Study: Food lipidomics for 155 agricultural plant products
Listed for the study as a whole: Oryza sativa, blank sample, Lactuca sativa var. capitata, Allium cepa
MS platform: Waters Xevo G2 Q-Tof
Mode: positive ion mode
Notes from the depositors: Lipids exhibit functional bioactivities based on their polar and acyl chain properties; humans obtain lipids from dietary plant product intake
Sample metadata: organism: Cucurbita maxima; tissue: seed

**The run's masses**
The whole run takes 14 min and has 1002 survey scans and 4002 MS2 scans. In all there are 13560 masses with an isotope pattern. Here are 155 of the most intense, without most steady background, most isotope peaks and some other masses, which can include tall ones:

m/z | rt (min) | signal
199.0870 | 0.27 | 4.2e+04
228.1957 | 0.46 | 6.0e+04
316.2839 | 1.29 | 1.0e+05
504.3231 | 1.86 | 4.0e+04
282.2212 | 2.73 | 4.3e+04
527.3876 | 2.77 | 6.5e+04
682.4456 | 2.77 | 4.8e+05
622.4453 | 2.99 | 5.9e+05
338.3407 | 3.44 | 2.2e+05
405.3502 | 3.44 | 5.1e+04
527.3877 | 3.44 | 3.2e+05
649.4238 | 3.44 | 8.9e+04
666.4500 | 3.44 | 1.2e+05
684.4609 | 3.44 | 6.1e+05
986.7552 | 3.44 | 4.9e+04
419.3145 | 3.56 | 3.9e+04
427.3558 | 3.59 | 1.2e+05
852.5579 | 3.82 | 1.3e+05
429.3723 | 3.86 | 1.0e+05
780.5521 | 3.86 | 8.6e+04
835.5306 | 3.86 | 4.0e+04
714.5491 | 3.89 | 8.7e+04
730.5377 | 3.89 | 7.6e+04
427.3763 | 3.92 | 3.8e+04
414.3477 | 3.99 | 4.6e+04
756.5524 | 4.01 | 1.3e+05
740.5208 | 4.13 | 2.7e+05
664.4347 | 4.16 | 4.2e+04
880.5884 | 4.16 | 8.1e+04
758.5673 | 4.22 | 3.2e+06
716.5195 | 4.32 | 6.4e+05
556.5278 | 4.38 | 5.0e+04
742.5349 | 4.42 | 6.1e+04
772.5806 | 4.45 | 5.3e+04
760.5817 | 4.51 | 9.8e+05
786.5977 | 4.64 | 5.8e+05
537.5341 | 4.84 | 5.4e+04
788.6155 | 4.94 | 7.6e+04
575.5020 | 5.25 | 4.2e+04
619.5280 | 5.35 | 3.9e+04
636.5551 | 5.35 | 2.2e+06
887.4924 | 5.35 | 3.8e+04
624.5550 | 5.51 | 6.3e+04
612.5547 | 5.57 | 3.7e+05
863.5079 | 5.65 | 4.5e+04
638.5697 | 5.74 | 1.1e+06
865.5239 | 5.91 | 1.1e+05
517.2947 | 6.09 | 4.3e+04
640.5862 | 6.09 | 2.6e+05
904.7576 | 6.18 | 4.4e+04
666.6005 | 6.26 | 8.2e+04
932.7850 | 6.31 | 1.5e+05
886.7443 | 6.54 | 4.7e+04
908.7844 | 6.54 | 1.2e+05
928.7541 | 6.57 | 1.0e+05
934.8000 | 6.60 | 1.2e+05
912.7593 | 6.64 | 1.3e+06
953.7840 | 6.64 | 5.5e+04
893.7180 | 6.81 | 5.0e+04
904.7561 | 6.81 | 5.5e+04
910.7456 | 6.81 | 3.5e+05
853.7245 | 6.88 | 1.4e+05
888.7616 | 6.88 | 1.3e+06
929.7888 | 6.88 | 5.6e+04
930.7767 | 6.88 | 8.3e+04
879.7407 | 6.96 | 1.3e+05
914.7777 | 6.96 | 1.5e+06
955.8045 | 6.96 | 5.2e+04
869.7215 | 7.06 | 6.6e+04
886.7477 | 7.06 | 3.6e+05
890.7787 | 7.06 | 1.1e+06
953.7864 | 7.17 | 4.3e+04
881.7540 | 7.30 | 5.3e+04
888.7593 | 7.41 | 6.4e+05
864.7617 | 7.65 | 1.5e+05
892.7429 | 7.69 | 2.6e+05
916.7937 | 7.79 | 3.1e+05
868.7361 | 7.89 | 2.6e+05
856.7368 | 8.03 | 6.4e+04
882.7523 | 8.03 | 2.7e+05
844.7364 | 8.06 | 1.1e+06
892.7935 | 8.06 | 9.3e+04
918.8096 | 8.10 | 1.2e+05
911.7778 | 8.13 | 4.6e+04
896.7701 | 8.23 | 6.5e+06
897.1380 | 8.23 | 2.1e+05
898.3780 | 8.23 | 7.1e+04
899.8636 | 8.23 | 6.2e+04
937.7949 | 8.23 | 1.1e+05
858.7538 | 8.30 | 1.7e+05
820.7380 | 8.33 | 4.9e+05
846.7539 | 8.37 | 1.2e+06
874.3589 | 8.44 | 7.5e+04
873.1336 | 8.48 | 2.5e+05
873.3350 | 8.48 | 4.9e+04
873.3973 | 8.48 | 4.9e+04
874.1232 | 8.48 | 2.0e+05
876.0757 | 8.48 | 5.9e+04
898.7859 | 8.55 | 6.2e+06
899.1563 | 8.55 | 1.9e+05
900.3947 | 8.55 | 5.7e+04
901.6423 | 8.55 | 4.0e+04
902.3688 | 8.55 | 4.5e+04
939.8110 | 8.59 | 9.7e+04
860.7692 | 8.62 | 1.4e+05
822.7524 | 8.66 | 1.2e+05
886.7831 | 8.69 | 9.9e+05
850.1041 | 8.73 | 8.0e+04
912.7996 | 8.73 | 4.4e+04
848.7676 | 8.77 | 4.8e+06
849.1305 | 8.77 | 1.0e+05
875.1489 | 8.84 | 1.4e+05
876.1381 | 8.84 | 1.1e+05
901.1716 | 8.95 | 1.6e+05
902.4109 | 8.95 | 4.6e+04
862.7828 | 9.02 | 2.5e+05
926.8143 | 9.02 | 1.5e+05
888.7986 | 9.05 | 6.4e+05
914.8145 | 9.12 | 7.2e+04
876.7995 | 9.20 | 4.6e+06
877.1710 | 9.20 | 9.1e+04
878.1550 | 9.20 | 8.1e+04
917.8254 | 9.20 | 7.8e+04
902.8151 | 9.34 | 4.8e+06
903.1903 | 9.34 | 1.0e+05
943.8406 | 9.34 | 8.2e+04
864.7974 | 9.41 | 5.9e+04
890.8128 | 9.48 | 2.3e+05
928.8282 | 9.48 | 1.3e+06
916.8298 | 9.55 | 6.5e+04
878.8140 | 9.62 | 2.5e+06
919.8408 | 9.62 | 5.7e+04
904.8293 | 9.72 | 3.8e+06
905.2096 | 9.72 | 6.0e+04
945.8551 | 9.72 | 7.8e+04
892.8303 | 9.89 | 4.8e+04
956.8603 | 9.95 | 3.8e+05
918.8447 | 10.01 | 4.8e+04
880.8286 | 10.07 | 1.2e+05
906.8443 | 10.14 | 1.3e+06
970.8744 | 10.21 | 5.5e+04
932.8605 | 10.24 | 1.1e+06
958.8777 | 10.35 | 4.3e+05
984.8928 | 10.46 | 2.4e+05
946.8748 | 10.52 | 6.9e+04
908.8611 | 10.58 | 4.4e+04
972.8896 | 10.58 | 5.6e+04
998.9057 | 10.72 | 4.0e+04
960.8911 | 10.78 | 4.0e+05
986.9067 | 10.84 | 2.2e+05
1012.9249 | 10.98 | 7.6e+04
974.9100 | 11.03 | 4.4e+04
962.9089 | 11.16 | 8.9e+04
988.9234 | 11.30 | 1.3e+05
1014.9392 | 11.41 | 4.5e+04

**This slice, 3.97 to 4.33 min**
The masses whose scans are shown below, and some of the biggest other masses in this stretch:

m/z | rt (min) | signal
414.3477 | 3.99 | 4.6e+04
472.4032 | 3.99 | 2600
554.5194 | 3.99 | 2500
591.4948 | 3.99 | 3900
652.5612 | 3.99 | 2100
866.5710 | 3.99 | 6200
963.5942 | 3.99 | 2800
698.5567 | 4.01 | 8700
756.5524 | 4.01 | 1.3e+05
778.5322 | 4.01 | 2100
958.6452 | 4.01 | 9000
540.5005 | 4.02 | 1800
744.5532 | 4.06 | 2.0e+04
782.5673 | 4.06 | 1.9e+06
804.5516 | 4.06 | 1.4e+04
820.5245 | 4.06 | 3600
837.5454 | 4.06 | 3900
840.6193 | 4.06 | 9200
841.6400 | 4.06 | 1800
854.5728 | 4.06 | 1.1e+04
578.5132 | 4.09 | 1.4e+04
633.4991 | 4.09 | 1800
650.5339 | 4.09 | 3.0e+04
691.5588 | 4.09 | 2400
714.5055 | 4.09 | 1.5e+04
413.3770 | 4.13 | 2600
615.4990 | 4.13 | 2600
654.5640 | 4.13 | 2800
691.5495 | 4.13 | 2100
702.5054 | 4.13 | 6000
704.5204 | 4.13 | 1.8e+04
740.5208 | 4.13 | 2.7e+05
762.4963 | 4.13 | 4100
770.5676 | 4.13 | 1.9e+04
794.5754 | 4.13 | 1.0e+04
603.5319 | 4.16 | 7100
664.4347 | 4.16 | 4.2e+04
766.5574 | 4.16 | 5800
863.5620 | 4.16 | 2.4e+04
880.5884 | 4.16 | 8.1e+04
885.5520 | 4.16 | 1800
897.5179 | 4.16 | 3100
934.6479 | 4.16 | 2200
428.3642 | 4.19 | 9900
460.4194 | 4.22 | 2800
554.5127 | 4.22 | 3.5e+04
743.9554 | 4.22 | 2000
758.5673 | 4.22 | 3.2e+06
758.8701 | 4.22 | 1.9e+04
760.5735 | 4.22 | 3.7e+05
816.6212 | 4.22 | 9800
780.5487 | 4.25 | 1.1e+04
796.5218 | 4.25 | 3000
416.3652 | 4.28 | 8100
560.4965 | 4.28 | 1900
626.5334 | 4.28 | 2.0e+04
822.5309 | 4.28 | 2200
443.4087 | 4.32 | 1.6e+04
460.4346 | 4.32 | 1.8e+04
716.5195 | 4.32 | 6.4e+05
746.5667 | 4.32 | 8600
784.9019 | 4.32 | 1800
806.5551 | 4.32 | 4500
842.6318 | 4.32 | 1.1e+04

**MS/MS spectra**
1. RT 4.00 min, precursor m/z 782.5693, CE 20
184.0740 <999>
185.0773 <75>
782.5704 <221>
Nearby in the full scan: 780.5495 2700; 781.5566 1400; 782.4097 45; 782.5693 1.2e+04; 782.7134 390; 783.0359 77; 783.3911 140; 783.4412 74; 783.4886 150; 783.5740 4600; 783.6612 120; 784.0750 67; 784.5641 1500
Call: Likely formula C44H80NO8P ([M+H]+, ion C44H81NO8P+). Estimated probability 0.81. Likely class: Glycerophospholipids.
Assigned peaks:
782.5704 = precursor
184.0740 = C5H15NO4P+

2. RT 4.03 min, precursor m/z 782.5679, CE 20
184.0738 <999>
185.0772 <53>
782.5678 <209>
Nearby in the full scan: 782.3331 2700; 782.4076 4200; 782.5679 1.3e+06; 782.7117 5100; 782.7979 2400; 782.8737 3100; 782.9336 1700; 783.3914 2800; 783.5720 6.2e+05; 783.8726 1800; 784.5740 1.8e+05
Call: Likely formula C44H80NO8P ([M+H]+, ion C44H81NO8P+). Estimated probability 0.81. Likely class: Glycerophospholipids.
Assigned peaks:
782.5678 = precursor
184.0738 = C5H15NO4P+

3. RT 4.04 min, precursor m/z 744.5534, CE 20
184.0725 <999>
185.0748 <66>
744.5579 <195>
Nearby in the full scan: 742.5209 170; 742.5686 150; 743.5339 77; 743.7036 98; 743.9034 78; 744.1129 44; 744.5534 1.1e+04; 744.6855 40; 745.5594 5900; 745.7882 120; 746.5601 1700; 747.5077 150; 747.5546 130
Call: Composition C41H79NO8P+; not identified further. Estimated probability 1.00. Likely class: Glycerophospholipids.
Assigned peaks:
744.5579 = precursor
184.0725 = C5H15NO4P+

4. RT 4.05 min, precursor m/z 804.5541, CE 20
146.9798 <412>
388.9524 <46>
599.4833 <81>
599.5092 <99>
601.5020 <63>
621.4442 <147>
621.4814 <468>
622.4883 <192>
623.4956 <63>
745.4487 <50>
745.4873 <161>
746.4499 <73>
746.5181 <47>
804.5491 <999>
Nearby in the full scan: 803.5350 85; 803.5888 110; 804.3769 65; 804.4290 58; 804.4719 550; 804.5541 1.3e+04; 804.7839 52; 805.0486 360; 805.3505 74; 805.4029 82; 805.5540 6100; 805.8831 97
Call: Elutes with scan 1, and together they fit one molecule, C44H80NO8P, as [M+H]+ there and [M+Na]+ here. Likely the lipid PC 36:4 (C44H80NO8P, [M+Na]+). This ion alone may not settle the call. Estimated probability 0.74.
Assigned peaks:
804.5491 = precursor
746.5181 = C42H76NaO7P+•
621.4442 = C31H67NaO8P+

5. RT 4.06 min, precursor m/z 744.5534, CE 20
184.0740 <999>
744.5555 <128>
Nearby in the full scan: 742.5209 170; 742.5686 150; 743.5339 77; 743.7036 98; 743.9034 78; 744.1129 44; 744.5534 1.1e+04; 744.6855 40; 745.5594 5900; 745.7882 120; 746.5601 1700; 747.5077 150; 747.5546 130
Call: Best ion formula, uncertain: C41H79NO8P+. Estimated probability 0.72. Likely class: Glycerophospholipids.
Assigned peaks:
744.5555 = precursor
184.0740 = C5H15NO4P+

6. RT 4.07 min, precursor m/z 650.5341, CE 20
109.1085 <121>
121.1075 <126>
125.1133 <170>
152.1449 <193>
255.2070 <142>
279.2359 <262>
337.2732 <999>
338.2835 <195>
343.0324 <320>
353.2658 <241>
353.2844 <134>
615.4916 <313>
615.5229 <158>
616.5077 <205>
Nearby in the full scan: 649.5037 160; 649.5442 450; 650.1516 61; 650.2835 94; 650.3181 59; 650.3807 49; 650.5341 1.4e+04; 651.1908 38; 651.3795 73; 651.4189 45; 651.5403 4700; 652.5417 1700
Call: Best ion formula, uncertain: C39H72NO6+.

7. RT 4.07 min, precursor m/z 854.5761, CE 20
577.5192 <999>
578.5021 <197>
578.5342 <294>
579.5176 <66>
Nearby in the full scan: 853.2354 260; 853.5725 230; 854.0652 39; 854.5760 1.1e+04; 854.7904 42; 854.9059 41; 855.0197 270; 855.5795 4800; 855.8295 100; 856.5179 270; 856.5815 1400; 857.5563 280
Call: Level 3: PI 34:1 | C43H81O13P | [M+NH4]+. Only the total of carbons and double bonds is known.
Assigned peaks:
579.5176 = C40H67O2+
577.5192 = C37H69O4+

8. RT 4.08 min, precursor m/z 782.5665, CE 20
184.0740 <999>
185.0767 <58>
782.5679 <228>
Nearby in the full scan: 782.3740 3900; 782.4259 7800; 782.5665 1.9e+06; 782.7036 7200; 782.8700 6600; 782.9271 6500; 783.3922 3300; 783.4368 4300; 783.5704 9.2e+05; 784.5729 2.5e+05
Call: Appears at about the same time as scan 4, and together they fit one molecule, C44H80NO8P, as [M+Na]+ there and [M+H]+ here. So this ion is probably C44H81NO8P+.
Assigned peaks:
782.5679 = precursor
184.0740 = C5H15NO4P+

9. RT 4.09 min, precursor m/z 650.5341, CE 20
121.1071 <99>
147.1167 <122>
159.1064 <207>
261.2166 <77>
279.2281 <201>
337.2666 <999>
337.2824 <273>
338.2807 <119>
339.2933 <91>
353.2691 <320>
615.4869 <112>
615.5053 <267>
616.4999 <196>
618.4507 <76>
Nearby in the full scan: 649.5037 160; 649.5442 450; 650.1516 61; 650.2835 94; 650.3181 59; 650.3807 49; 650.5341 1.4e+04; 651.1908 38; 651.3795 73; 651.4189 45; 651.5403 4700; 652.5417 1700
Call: Best ion formula, uncertain: C39H72NO6+. A better scan would help confirm this. Some main peaks are unassigned, so the spectrum may be mixed.

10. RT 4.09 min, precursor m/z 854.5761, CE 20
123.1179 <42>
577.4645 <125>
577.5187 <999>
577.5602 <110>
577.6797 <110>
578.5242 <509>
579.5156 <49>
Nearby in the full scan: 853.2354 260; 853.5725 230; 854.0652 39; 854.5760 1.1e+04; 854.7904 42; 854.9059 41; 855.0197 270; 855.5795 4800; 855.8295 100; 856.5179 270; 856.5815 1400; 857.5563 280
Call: Best ion formula, uncertain: C43H85NO13P+. Estimated probability 0.87. Likely class: Glycerophospholipids.
Assigned peaks:
578.5242 = C33H73NO4P+
577.5602 = C41H71N+•
577.5187 = C37H69O4+
577.4645 = C32H65O8+
123.1179 = C9H15+

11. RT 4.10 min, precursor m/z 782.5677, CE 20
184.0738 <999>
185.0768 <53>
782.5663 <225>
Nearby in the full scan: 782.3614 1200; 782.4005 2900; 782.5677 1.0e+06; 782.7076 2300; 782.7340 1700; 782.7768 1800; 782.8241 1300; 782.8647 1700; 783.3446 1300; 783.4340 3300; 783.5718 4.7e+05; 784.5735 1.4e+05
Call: Elutes with scan 4, and together they fit one molecule, C44H80NO8P, as [M+Na]+ there and [M+H]+ here. The ion is then C44H81NO8P+.
Assigned peaks:
782.5663 = precursor
184.0738 = C5H15NO4P+

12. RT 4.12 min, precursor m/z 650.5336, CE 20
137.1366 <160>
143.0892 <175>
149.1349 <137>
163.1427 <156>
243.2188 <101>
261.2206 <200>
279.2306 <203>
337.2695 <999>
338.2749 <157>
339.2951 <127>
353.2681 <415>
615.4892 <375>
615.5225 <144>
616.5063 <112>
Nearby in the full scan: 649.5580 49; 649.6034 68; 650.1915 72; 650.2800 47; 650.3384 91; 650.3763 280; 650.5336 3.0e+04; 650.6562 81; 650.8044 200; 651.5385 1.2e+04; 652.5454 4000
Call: Best ion formula, uncertain: C39H72NO6+. A better scan would help confirm this. Some main peaks are unassigned, so the spectrum may be mixed.

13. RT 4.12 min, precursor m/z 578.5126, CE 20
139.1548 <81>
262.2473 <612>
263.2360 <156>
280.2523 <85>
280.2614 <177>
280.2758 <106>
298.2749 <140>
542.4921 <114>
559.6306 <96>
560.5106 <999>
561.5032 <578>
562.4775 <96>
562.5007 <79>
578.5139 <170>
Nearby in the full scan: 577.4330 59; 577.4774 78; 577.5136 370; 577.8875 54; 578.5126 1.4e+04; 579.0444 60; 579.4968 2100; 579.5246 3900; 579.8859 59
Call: Best ion formula, uncertain: C36H68NO4+.

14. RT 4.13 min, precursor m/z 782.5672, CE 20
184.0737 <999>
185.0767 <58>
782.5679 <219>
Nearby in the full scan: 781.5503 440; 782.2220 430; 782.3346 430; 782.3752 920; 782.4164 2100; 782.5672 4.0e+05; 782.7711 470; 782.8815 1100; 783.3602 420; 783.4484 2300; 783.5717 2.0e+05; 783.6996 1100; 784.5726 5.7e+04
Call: Appears at about the same time as scan 4, and the two masses fit one molecule, C44H80NO8P, as [M+Na]+ there and [M+H]+ here. So this ion is probably C44H81NO8P+.
Assigned peaks:
782.5679 = precursor
184.0737 = C5H15NO4P+

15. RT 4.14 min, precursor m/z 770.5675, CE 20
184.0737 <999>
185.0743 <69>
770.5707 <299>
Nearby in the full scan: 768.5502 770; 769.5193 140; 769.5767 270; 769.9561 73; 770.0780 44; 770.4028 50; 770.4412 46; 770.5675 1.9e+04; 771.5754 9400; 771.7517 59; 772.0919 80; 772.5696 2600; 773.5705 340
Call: Likely formula C43H80NO8P ([M+H]+, ion C43H81NO8P+). Estimated probability 0.85. Likely class: Glycerophospholipids.
Assigned peaks:
770.5707 = precursor
184.0737 = C5H15NO4P+

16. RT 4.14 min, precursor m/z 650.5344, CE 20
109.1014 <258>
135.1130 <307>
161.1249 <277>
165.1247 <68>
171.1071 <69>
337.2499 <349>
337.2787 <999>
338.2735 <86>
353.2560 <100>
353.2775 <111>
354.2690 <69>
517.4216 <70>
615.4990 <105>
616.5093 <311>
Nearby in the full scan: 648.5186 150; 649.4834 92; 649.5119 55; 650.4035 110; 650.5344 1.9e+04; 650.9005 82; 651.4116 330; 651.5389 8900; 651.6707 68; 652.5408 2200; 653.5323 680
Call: Best ion formula, uncertain: C39H72NO6+. Estimated probability 0.88.
Assigned peaks:
616.5093 = C39H68O5+•
615.4990 = C39H67O5+
517.4216 = C33H57O4+
337.2787 = C24H35N+•
109.1014 = C8H13+

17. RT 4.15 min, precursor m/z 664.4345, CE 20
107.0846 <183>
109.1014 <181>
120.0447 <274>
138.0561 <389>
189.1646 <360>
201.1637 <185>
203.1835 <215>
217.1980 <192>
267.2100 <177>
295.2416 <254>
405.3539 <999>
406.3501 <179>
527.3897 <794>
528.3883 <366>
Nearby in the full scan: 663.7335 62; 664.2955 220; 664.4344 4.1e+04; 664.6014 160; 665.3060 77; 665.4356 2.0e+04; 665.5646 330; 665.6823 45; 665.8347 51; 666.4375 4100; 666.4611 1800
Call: Likely formula C44H57NO4 ([M+H]+, ion C44H58NO4+). Estimated probability 0.88.
Ranked candidates:
Zucchini factor B, CC1(COC(=O)c2ccccc2)CCC2(C)CCC3(C)C4=CCC5C(C)(CCC(OC(=O)c6ccc(N)cc6)C5(C)C)C4=CCC3(C)C2C1 as [M+H]+ (0.50)
7-Epizucchini factor A, CC1(COC(=O)c2ccccc2)CCC2(C)CCC3(C)C4=C(CCC3(C)C2C1)C1(C)CCC(OC(=O)c2ccc(N)cc2)C(C)(C)C1CC4O as [M+H-H2O]+ (0.05)
none of these (0.45)
Assigned peaks:
527.3897 = C37H51O2+
405.3539 = C30H45+
295.2416 = C22H31+
267.2100 = C20H27+
201.1637 = C15H21+
189.1646 = C14H21+
138.0561 = C7H8NO2+
120.0447 = C7H6NO+
109.1014 = C8H13+
107.0846 = C8H11+

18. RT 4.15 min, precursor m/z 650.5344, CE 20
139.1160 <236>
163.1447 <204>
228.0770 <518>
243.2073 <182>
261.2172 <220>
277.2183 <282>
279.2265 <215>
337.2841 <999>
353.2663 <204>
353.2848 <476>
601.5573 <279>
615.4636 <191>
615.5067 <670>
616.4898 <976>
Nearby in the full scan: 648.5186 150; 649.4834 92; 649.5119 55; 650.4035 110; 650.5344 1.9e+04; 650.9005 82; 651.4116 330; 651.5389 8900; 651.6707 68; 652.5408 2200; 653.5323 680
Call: Best ion formula, uncertain: C39H72NO6+. A better scan would help confirm this.

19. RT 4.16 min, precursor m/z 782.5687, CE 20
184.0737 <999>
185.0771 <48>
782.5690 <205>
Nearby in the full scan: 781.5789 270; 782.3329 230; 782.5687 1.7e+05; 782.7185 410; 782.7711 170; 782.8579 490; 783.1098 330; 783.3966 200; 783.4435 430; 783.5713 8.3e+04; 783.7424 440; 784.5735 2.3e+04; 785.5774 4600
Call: Elutes with scan 4, and together they fit one molecule, C44H80NO8P, as [M+Na]+ there and [M+H]+ here. The ion is then C44H81NO8P+.
Assigned peaks:
782.5690 = precursor
184.0737 = C5H15NO4P+

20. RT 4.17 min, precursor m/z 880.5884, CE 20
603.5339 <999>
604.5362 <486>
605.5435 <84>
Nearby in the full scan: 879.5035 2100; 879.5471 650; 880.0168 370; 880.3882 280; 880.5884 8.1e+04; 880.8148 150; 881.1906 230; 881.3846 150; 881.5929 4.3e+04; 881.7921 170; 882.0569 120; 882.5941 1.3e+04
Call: Fragments are those of a phosphatidylinositol. Mass fits PI 36:2, C45H83O13P, as [M+NH4]+.
Assigned peaks:
603.5339 = C39H71O4+

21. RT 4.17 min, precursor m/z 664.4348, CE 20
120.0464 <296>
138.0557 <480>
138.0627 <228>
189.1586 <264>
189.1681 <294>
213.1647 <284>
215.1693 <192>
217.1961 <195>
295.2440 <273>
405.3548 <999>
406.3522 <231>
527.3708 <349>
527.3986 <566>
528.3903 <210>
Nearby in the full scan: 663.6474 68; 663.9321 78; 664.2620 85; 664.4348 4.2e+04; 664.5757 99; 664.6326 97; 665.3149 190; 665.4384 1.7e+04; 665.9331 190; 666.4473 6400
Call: Likely formula C44H57NO4 ([M+H]+, ion C44H58NO4+). A better scan would help confirm this. Estimated probability 0.85.
Ranked candidates:
Zucchini factor B, CC1(COC(=O)c2ccccc2)CCC2(C)CCC3(C)C4=CCC5C(C)(CCC(OC(=O)c6ccc(N)cc6)C5(C)C)C4=CCC3(C)C2C1 as [M+H]+ (0.40)
7-Epizucchini factor A, CC1(COC(=O)c2ccccc2)CCC2(C)CCC3(C)C4=C(CCC3(C)C2C1)C1(C)CCC(OC(=O)c2ccc(N)cc2)C(C)(C)C1CC4O as [M+H-H2O]+ (0.04)
none of these (0.56)
Assigned peaks:
527.3708 = C40H47+
405.3548 = C30H45+
295.2440 = C22H31+
217.1961 = C16H25+
213.1647 = C16H21+
138.0557 = C7H8NO2+

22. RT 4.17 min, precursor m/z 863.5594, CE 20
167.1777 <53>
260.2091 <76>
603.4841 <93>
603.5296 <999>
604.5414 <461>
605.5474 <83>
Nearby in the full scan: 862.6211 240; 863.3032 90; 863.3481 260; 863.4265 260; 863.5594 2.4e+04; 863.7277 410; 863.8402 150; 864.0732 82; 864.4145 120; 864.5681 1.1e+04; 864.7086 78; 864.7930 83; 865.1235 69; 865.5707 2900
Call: Appears at about the same time as scan 20, and the two masses fit one molecule, C45H83O13P, as [M+NH4]+ there and [M+H]+ here. So this ion is probably C45H84O13P+.
Assigned peaks:
604.5414 = C39H72O4+•
603.4841 = C34H67O8+

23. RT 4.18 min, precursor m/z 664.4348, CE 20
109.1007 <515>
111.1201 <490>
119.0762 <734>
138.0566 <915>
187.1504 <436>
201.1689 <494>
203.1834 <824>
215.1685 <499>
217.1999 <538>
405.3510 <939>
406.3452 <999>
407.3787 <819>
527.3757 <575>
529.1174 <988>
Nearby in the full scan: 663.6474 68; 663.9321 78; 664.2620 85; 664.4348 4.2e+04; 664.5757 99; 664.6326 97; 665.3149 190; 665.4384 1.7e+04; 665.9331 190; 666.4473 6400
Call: Best ion formula, uncertain: C44H58NO4+. A better scan would help confirm this. Some main peaks are unassigned, so the spectrum may be mixed.

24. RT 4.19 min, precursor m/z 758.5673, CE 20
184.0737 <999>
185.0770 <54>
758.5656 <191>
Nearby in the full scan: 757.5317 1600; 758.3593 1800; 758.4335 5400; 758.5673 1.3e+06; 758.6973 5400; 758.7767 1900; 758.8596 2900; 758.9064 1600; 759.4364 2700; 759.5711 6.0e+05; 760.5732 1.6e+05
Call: Tentatively the lipid PC 34:2 (C42H80NO8P, [M+H]+). Estimated probability 0.54.
Assigned peaks:
758.5656 = precursor
184.0737 = C5H15NO4P+

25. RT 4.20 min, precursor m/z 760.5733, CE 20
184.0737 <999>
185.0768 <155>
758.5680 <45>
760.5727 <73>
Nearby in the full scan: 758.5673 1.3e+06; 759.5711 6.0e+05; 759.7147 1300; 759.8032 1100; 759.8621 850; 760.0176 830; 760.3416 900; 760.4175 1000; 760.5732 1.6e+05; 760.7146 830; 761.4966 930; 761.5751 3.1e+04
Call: Likely the lipid PC 34:2 (C42H80NO8P, [M+H]+). What was isolated is the M+2 isotope of that ion. Estimated probability 0.86.

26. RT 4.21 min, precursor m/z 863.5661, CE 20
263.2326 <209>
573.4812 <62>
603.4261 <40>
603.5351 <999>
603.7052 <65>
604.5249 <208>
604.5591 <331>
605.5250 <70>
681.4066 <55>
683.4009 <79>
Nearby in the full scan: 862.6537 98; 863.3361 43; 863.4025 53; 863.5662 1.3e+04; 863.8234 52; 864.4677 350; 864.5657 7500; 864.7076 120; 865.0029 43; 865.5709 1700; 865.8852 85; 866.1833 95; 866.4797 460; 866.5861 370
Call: Appears at about the same time as scan 20, and the two masses fit one molecule, C45H83O13P, as [M+NH4]+ there and [M+H]+ here. So this ion is probably C45H84O13P+.
Assigned peaks:
603.5351 = C39H71O4+
603.4261 = C29H64O10P+

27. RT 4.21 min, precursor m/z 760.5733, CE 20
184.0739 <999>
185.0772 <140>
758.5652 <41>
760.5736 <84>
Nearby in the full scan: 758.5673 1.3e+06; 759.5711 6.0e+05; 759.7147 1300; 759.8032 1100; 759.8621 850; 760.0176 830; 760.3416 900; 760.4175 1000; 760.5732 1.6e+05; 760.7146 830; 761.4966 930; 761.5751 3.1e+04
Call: Likely the lipid PC 34:2 (C42H80NO8P, [M+H]+). What was isolated is the M+2 isotope of that ion. Estimated probability 0.88.

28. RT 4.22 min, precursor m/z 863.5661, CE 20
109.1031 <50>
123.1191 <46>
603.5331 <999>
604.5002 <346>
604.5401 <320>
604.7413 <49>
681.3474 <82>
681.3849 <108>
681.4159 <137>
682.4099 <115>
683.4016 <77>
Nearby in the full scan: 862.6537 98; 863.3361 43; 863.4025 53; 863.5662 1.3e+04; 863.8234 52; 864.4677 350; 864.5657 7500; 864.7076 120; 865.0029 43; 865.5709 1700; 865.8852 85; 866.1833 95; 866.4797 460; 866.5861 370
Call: Elutes with scan 20, and together they fit one molecule, C45H83O13P, as [M+NH4]+ there and [M+H]+ here. The ion is then C45H84O13P+.
Assigned peaks:
604.5401 = C39H72O4+•
604.5002 = C38H69O3P+•
603.5331 = C39H71O4+

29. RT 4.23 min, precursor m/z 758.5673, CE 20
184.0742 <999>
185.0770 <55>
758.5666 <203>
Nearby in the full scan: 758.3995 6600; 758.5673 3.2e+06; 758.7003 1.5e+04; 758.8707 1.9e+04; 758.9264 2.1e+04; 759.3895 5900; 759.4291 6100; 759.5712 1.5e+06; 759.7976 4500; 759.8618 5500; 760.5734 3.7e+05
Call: PC 34:2, C42H80NO8P, [M+H]+; phosphatidylcholine by its class-specific fragments. Only the total of carbons and double bonds is known.
Assigned peaks:
758.5666 = precursor
184.0742 = C5H15NO4P+

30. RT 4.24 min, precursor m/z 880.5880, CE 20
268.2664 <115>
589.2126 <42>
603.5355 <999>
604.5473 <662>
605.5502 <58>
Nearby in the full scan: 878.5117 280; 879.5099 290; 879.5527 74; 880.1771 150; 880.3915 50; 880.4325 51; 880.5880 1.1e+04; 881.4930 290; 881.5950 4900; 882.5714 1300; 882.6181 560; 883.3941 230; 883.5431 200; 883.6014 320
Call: Best ion formula, uncertain: C45H87NO13P+. Estimated probability 0.82. Likely class: Glycerophospholipids.
Assigned peaks:
603.5355 = C39H71O4+

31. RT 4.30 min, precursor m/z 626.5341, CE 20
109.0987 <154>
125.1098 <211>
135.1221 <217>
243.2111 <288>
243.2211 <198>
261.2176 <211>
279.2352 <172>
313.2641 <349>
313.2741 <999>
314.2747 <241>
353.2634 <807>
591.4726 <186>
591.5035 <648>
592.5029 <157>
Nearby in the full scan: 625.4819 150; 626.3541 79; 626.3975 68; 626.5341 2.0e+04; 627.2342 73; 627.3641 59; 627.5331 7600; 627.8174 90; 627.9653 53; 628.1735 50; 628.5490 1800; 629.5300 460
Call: Best ion formula, uncertain: C37H72NO6+. A better scan would help confirm this.

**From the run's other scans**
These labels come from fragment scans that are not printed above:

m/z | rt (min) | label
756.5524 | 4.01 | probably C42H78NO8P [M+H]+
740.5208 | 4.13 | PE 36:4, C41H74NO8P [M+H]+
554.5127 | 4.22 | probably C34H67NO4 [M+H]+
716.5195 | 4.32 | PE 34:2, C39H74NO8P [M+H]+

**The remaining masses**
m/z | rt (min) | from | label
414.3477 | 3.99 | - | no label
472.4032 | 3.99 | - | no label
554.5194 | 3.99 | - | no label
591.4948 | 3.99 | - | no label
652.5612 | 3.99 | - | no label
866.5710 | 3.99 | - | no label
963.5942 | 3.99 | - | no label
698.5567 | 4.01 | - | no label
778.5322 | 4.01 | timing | probably [M+Na]+ of the molecule that gives 756.5524 (C42H78NO8P)
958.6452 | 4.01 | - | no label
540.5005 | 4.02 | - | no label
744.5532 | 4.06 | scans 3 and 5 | C41H79NO8P+
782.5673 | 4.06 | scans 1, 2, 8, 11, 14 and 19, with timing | probably [M+H]+ of the molecule that gives 804.5516 (likely PC 36:4)
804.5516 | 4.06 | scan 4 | likely PC 36:4, C44H80NO8P [M+Na]+
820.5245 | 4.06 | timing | probably [M+K]+ of the molecule that gives 804.5516 (likely PC 36:4)
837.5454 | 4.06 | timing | probably [M+H]+ of the molecule that gives 854.5728 (PI 34:1)
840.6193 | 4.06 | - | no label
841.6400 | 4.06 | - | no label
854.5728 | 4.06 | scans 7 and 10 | PI 34:1, C43H81O13P [M+NH4]+
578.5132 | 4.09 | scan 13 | tentatively C36H68NO4+
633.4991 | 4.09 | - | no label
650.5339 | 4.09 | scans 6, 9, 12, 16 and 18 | tentatively C39H72NO6+
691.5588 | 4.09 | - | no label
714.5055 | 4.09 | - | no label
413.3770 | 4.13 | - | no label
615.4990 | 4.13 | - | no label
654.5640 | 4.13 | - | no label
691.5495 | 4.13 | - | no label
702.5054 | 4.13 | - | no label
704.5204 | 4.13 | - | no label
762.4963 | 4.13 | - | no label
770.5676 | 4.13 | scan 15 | probably C43H80NO8P [M+H]+
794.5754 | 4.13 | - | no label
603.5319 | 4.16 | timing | probably an in-source fragment of the molecule that gives 880.5884 (PI 36:2)
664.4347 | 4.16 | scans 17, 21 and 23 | probably C44H57NO4 [M+H]+
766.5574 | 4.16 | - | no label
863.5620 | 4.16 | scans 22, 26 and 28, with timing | probably [M+H]+ of the molecule that gives 880.5884 (PI 36:2)
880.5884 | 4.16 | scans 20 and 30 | PI 36:2, C45H83O13P [M+NH4]+
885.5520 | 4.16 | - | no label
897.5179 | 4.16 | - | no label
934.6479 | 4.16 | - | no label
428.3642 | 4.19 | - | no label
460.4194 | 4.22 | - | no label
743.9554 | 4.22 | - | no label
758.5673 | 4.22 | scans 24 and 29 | PC 34:2, C42H80NO8P [M+H]+
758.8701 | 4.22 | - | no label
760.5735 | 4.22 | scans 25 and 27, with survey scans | probably an isotope peak of 758.5673
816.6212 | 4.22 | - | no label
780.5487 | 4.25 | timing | probably [M+Na]+ of the molecule that gives 758.5673 (PC 34:2)
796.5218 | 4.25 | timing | probably [M+K]+ of the molecule that gives 758.5673 (PC 34:2)
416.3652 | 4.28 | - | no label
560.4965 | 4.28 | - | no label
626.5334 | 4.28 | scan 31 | tentatively C37H72NO6+
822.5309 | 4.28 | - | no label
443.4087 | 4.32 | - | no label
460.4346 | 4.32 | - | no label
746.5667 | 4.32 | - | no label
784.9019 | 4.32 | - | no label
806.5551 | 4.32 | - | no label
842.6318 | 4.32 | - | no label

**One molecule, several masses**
- At 4.01 min, 2 masses probably come from one molecule, C42H78NO8P: 756.5524 [M+H]+ and 778.5322 [M+Na]+.
- At 4.06 min, 3 masses probably come from one molecule, likely PC 36:4 (C44H80NO8P): 804.5516 [M+Na]+, 782.5673 [M+H]+ and 820.5245 [M+K]+.
- At 4.06 min, 2 masses probably come from one molecule, PI 34:1 (C43H81O13P): 854.5728 [M+NH4]+ and 837.5454 [M+H]+.
- At 4.16 min, 3 masses probably come from one molecule, PI 36:2 (C45H83O13P): 880.5884 [M+NH4]+, 863.5620 [M+H]+ and 603.5319 fragment.
- At 4.22 min, 3 masses probably come from one molecule, PC 34:2 (C42H80NO8P): 758.5673 [M+H]+, 780.5487 [M+Na]+ and 796.5218 [M+K]+.